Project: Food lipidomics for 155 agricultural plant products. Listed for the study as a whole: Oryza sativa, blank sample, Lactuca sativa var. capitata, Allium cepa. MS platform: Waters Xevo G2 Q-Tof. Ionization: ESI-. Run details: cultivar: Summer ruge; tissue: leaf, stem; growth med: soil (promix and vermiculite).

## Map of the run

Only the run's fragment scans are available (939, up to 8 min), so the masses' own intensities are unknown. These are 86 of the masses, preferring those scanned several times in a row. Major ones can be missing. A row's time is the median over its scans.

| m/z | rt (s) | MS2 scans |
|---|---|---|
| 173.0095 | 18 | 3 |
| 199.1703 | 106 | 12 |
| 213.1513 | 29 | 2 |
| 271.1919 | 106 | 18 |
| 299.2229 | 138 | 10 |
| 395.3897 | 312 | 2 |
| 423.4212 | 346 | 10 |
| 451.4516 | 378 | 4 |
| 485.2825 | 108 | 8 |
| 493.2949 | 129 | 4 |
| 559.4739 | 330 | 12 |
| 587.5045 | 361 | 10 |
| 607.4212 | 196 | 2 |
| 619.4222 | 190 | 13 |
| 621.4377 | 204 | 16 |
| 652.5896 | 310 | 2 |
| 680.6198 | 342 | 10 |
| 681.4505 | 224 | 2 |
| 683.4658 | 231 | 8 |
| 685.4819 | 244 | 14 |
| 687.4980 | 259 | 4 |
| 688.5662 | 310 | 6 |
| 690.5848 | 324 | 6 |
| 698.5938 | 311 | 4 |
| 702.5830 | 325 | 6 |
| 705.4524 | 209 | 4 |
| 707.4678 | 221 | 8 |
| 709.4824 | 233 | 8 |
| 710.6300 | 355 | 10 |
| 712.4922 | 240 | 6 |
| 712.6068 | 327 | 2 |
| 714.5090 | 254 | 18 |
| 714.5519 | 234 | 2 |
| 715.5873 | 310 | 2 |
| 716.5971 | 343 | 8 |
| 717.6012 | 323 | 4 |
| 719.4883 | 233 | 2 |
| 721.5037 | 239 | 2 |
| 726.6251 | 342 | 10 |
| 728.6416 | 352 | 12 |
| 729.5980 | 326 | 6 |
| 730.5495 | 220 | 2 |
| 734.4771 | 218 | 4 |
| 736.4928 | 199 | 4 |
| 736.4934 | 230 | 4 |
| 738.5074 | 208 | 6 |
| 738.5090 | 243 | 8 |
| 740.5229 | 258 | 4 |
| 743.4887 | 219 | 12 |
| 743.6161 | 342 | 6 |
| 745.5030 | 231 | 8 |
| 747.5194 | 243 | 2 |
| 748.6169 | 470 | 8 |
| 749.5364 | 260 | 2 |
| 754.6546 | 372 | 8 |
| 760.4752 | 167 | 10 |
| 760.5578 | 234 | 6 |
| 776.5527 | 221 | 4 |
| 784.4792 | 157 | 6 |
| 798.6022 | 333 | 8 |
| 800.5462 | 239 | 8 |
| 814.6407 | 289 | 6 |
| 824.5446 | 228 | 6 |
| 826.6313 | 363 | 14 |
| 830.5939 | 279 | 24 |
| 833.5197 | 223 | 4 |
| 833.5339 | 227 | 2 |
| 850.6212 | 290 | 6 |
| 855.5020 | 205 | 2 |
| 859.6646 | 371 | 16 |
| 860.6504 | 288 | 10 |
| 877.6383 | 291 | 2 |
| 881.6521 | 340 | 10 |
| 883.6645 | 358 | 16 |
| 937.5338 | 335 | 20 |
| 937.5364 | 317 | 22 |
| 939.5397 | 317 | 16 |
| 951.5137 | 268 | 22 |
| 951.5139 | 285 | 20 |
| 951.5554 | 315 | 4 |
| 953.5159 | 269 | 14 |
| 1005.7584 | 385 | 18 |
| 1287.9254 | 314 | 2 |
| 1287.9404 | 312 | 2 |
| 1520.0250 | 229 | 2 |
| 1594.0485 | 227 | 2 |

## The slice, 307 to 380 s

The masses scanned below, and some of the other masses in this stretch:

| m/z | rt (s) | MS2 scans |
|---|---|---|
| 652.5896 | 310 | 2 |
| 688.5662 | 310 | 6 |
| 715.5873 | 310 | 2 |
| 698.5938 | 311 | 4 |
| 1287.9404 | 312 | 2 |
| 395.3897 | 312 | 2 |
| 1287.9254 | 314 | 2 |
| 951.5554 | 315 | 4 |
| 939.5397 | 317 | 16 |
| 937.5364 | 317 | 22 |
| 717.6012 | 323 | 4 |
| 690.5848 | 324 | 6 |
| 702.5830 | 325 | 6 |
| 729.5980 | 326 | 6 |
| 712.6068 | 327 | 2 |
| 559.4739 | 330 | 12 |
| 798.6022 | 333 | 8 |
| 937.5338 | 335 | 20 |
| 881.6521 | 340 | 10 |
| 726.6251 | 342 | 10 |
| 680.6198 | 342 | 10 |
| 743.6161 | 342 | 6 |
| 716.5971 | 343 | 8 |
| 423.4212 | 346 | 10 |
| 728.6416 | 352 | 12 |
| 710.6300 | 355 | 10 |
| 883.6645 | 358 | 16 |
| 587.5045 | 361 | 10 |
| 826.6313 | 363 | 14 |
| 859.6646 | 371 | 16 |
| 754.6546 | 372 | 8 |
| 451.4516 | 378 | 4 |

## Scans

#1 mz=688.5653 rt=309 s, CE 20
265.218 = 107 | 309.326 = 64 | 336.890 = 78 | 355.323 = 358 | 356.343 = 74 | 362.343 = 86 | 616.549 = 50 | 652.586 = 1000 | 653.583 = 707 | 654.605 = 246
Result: Reads as inorganic or metal-containing ion.

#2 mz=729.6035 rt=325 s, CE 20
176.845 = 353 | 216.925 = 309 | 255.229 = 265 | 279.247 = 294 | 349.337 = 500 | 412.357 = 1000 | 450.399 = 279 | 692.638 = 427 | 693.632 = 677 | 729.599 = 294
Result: Best ion formula, uncertain: C46H81O6-. This scan alone may not settle the call. Some main peaks are unassigned, so the spectrum may be mixed.

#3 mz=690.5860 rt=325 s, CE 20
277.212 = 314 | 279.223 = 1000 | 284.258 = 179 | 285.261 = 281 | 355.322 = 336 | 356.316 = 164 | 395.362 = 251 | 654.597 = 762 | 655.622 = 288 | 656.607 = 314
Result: Best ion formula, uncertain: C40H81ClNO5-. This ion alone may not settle the call.
Annotated peaks:
  284.258 C17H34NO2-
  285.261 C21H33-
  355.322 C22H43O3-
  356.316 C21H42NO3-

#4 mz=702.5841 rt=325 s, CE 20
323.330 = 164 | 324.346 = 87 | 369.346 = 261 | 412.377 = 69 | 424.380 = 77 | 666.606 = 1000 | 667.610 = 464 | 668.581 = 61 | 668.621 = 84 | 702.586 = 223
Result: Tentatively the lipid Cer 41:1;O4 (C41H81NO5, [M+Cl]-).
Annotated peaks:
  323.330 C22H43O-
  412.377 C25H50NO3-
  424.380 C26H50NO3-
  666.606 C41H80NO5- (HCl lost)
  702.586 C41H81ClNO5- precursor

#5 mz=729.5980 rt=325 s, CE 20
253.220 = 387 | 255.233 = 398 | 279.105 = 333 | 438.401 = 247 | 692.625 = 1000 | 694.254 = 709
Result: Best ion formula, uncertain: C46H81O6-. This scan alone may not settle the call. Some main peaks are unassigned, so the spectrum may be mixed.

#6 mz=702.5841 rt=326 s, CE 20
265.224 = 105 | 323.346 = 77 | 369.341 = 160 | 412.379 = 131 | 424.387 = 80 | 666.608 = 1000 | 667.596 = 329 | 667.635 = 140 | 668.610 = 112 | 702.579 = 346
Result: Tentatively the lipid Cer 41:1;O4 (C41H81NO5, [M+Cl]-). This ion alone may not settle the call.
Annotated peaks:
  412.379 C25H50NO3-
  666.608 C41H80NO5- (HCl lost)
  702.579 C41H81ClNO5- precursor

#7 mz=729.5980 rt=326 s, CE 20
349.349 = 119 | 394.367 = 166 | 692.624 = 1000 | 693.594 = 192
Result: Best ion formula, uncertain: C46H81O6-. This scan alone may not settle the call. Some main peaks are unassigned, so the spectrum may be mixed.

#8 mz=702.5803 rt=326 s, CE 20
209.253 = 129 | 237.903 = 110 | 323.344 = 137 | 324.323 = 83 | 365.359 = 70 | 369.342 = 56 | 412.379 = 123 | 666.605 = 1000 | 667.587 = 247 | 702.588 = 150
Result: Tentatively the lipid Cer 41:1;O4 (C41H81NO5, [M+Cl]-). This ion alone may not settle the call.
Annotated peaks:
  412.379 C25H50NO3-
  666.605 C41H80NO5- (HCl lost)
  702.588 C41H81ClNO5- precursor

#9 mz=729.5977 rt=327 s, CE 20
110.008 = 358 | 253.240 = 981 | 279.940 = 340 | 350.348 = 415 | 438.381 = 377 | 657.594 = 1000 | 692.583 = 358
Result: Best ion formula, uncertain: C46H81O6-. This scan alone may not settle the call. Some main peaks are unassigned, so the spectrum may be mixed.

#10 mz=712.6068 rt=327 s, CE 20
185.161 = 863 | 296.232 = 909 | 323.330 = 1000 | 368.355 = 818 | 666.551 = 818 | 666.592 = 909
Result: The ion is C42H82NO7-. This scan alone may not settle the call.

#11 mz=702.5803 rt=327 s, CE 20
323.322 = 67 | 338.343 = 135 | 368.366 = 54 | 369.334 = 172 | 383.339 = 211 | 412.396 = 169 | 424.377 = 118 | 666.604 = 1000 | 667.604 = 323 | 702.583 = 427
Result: Tentatively the lipid Cer 41:1;O4 (C41H81NO5, [M+Cl]-). This ion alone may not settle the call.
Annotated peaks:
  338.343 C22H44NO-
  424.377 C26H50NO3-
  666.604 C41H80NO5- (HCl lost)
  702.583 C41H81ClNO5- precursor

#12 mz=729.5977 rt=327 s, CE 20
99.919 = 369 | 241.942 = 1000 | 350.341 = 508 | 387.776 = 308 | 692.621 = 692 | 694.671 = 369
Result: Best ion formula, uncertain: C46H81O6-. This scan alone may not settle the call. Some main peaks are unassigned, so the spectrum may be mixed.

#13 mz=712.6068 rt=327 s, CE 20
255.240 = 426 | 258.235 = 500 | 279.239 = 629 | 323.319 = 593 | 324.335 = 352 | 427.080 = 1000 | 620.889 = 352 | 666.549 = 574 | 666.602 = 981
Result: The ion is C42H82NO7-. This scan alone may not settle the call. Some main peaks are unassigned, so the spectrum may be mixed.

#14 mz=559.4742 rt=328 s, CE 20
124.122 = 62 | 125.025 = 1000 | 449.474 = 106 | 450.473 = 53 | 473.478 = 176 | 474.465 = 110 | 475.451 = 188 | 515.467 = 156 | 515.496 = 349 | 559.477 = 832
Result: Ion C36H63O4-, likely [M-H]- of C36H64O4; structure open. This scan alone may not settle the call.
Structure candidates for C36H64O4 [M-H]-, most likely first:
  0.10 CCCCCCCCCCCCCCCCCCCCCCCCCCCCCC(=O)c1c(O)cc(O)cc1O (in silico)
  0.90 something else
Annotated peaks:
  125.025 C6H5O3-
  475.451 C32H59O2- (C4H4O2 lost)
  559.477 C36H63O4- precursor

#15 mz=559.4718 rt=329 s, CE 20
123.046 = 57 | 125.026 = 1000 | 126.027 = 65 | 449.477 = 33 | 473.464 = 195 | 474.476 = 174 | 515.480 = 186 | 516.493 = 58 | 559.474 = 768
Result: Ion C36H63O4-, likely [M-H]- of C36H64O4; structure open. This scan alone may not settle the call.
Structure candidates for C36H64O4 [M-H]-, most likely first:
  0.15 CCCCCCCCCCCCCCCCCCCCCCCCCCCCCC(=O)c1c(O)cc(O)cc1O (in silico)
  0.85 something else
Annotated peaks:
  123.046 C7H7O2-
  125.026 C6H5O3-
  515.480 C35H63O2- (CO2 lost)
  559.474 C36H63O4- precursor

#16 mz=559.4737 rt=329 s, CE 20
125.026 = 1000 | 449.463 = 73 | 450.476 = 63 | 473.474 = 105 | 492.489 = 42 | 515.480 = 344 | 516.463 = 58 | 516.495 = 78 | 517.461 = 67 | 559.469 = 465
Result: The ion is C36H63O4-. This scan alone may not settle the call.

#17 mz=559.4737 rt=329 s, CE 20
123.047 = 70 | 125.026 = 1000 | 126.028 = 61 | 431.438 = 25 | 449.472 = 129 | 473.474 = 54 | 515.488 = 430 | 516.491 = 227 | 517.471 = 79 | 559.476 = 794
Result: The ion is C36H63O4-. This scan alone may not settle the call.

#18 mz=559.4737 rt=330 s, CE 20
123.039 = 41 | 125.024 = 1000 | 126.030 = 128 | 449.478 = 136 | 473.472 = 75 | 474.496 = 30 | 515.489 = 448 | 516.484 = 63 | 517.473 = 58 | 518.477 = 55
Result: Ion C36H63O4-, likely [M-H]- of C36H64O4; structure open. This scan alone may not settle the call.
Structure candidates for C36H64O4 [M-H]-, most likely first:
  0.15 CCCCCCCCCCCCCCCCCCCCCCCCCCCCCC(=O)c1c(O)cc(O)cc1O (in silico)
  0.85 something else
Annotated peaks:
  125.024 C6H5O3-
  473.472 C33H61O- (C3H2O3 lost)

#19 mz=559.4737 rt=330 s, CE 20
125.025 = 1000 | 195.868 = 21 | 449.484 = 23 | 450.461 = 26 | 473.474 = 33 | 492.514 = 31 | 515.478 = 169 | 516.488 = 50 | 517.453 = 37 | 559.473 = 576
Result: Ion C36H63O4-, likely [M-H]- of C36H64O4; structure open. This scan alone may not settle the call.
Structure candidates for C36H64O4 [M-H]-, most likely first:
  0.15 CCCCCCCCCCCCCCCCCCCCCCCCCCCCCC(=O)c1c(O)cc(O)cc1O (in silico)
  0.85 something else
Annotated peaks:
  125.025 C6H5O3-
  559.473 C36H63O4- precursor

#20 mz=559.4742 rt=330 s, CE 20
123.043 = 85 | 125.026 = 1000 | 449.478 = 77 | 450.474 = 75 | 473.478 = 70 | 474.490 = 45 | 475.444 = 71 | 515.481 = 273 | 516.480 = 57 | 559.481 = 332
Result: Ion C36H63O4-, likely [M-H]- of C36H64O4; structure open. This scan alone may not settle the call.
Structure candidates for C36H64O4 [M-H]-, most likely first:
  0.15 CCCCCCCCCCCCCCCCCCCCCCCCCCCCCC(=O)c1c(O)cc(O)cc1O (in silico)
  0.85 something else
Annotated peaks:
  125.026 C6H5O3-
  515.481 C35H63O2- (CO2 lost)

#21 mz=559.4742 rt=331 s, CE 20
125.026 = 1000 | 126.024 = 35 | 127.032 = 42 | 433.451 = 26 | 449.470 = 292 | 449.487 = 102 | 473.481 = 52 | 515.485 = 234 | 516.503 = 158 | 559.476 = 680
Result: The ion is C36H63O4-. This scan alone may not settle the call. Some main peaks are unassigned, so the spectrum may be mixed.

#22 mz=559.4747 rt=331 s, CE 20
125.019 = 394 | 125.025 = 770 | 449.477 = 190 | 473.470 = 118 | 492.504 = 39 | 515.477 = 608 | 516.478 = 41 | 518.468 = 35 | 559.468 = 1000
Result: The ion is C36H63O4-. This scan alone may not settle the call.

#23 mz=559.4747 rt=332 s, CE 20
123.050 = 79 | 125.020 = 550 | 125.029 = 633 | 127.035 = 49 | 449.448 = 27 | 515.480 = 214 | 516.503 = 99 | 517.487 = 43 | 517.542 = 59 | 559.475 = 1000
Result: The ion is C36H63O4-. This scan alone may not settle the call.

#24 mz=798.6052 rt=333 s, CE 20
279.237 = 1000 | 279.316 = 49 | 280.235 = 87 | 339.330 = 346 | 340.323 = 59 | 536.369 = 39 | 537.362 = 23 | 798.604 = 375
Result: The ion is C45H85NO8P-. Some main peaks are unassigned, so the spectrum may be mixed.

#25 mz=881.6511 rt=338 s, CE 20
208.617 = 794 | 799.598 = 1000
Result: Best ion formula, uncertain: C54H89O9-. This scan alone may not settle the call. Some main peaks are unassigned, so the spectrum may be mixed.

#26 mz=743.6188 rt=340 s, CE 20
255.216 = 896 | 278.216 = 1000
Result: Best ion formula, uncertain: C47H83O6-. This scan alone may not settle the call. Some main peaks are unassigned, so the spectrum may be mixed.

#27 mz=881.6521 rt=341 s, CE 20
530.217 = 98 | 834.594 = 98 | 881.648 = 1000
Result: Best ion formula, uncertain: C54H89O9-. This scan alone may not settle the call.

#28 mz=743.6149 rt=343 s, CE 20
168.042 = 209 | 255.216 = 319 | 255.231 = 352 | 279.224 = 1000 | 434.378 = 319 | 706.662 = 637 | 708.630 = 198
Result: Best ion formula, uncertain: C47H83O6-. This scan alone may not settle the call. Some main peaks are unassigned, so the spectrum may be mixed.

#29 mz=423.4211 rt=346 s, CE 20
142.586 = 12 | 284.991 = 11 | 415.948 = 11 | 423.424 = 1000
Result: Best ion formula, uncertain: C28H55O2-. This scan alone may not settle the call.

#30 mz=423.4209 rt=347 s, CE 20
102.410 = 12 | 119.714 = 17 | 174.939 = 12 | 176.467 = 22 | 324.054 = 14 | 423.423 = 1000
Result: The ion is C28H55O2-. This scan alone may not settle the call.

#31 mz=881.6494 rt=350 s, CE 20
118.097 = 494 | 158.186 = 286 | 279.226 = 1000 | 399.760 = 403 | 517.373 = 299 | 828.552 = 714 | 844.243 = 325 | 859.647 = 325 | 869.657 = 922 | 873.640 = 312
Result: Best ion formula, uncertain: C54H89O9-. This scan alone may not settle the call.

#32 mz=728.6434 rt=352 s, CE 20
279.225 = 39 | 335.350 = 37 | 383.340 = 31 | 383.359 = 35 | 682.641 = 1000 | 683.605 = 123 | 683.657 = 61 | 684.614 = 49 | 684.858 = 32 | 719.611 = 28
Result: The ion is C43H86NO7-. Class: Sphingolipids.
Annotated peaks:
  682.641 C42H84NO5- (CH2O2 lost)
  684.614 C41H82NO6- (C2H4O lost)

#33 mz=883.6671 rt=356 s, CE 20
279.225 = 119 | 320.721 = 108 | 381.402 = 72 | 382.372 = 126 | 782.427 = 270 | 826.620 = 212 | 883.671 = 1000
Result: Best ion formula, uncertain: C54H91O9-. This scan alone may not settle the call.

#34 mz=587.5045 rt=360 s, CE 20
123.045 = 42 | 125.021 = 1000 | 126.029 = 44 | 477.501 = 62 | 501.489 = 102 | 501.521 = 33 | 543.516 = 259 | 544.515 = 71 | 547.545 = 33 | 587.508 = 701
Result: Best ion formula, uncertain: C38H67O4-. This scan alone may not settle the call.

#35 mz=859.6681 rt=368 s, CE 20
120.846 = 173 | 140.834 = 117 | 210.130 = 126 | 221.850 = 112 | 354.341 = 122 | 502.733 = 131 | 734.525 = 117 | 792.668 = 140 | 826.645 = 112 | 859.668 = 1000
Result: Best ion formula, uncertain: C52H91O9-. This scan alone may not settle the call.

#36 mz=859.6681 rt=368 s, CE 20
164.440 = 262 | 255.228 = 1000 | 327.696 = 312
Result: Best ion formula, uncertain: C52H91O9-. This scan alone may not settle the call. Some main peaks are unassigned, so the spectrum may be mixed.

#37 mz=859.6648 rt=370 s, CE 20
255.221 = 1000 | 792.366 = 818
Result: Best ion formula, uncertain: C52H91O9-. This scan alone may not settle the call.

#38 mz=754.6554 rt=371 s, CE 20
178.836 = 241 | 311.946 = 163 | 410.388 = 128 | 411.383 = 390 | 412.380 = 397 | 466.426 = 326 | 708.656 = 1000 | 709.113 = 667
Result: The ion is C45H88NO7-. Class: Sphingolipids.
Annotated peaks:
  411.383 C26H51O3-
  412.380 C25H50NO3-
  466.426 C29H56NO3-
  708.656 C44H86NO5- (CH2O2 lost)

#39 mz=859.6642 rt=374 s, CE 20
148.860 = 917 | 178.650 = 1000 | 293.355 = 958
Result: Best ion formula, uncertain: C52H91O9-. This scan alone may not settle the call. Some main peaks are unassigned, so the spectrum may be mixed.

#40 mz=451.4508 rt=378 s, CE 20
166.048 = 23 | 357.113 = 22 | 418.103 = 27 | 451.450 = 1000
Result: Best ion formula, uncertain: C30H59O2-. This scan alone may not settle the call.

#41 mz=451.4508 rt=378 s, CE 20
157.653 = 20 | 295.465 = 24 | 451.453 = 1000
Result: Best ion formula, uncertain: C30H59O2-. This scan alone may not settle the call.

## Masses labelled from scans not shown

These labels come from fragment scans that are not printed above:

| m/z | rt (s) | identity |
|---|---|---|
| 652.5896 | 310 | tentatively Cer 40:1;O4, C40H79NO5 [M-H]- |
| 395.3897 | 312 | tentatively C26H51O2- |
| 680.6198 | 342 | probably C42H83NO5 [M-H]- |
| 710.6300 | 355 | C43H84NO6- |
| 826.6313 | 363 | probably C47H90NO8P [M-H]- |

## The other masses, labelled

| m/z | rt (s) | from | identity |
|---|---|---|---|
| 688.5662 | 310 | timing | probably [M+Cl]- of the molecule that gives 652.5896 (tentatively Cer 40:1;O4) |
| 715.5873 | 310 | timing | probably [M+NO3]- of the molecule that gives 652.5896 (tentatively Cer 40:1;O4) |
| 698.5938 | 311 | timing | probably [M+HCOO]- of the molecule that gives 652.5896 (tentatively Cer 40:1;O4) |
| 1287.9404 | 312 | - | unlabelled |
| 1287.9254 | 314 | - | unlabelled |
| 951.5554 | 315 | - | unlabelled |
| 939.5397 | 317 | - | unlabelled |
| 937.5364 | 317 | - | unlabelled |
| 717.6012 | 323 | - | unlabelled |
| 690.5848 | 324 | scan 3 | tentatively C40H81ClNO5- |
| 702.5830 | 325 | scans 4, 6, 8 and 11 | tentatively Cer 41:1;O4, C41H81NO5 [M+Cl]- |
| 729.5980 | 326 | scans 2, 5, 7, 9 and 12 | tentatively C46H81O6- (the spectrum may be mixed) |
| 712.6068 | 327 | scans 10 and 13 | probably C42H82NO7- |
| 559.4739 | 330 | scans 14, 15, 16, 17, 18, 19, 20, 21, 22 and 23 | probably C36H64O4 [M-H]- |
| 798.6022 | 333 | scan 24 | probably C45H85NO8P- (the spectrum may be mixed) |
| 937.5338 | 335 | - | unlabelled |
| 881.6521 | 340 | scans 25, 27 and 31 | tentatively C54H89O9- (the spectrum may be mixed) |
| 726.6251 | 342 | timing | probably [M+HCOO]- of the molecule that gives 680.6198 (C42H83NO5) |
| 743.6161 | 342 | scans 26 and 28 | tentatively C47H83O6- (the spectrum may be mixed) |
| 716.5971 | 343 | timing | probably [M+Cl]- of the molecule that gives 680.6198 (C42H83NO5) |
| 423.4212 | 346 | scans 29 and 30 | tentatively C28H55O2- |
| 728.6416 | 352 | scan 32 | C43H86NO7- |
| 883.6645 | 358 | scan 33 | tentatively C54H91O9- |
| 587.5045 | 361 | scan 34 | tentatively C38H67O4- |
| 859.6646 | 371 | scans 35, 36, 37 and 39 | tentatively C52H91O9- |
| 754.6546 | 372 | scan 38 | C45H88NO7- |
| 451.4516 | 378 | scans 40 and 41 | tentatively C30H59O2- |

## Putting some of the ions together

- At 310 s, 4 masses probably come from one molecule, tentatively Cer 40:1;O4 (C40H79NO5): 652.5896 [M-H]-, 698.5938 [M+HCOO]-, 688.5662 [M+Cl]- and 715.5873 [M+NO3]-.
- At 342 s, 3 masses probably come from one molecule, C42H83NO5: 680.6198 [M-H]-, 726.6251 [M+HCOO]- and 716.5971 [M+Cl]-.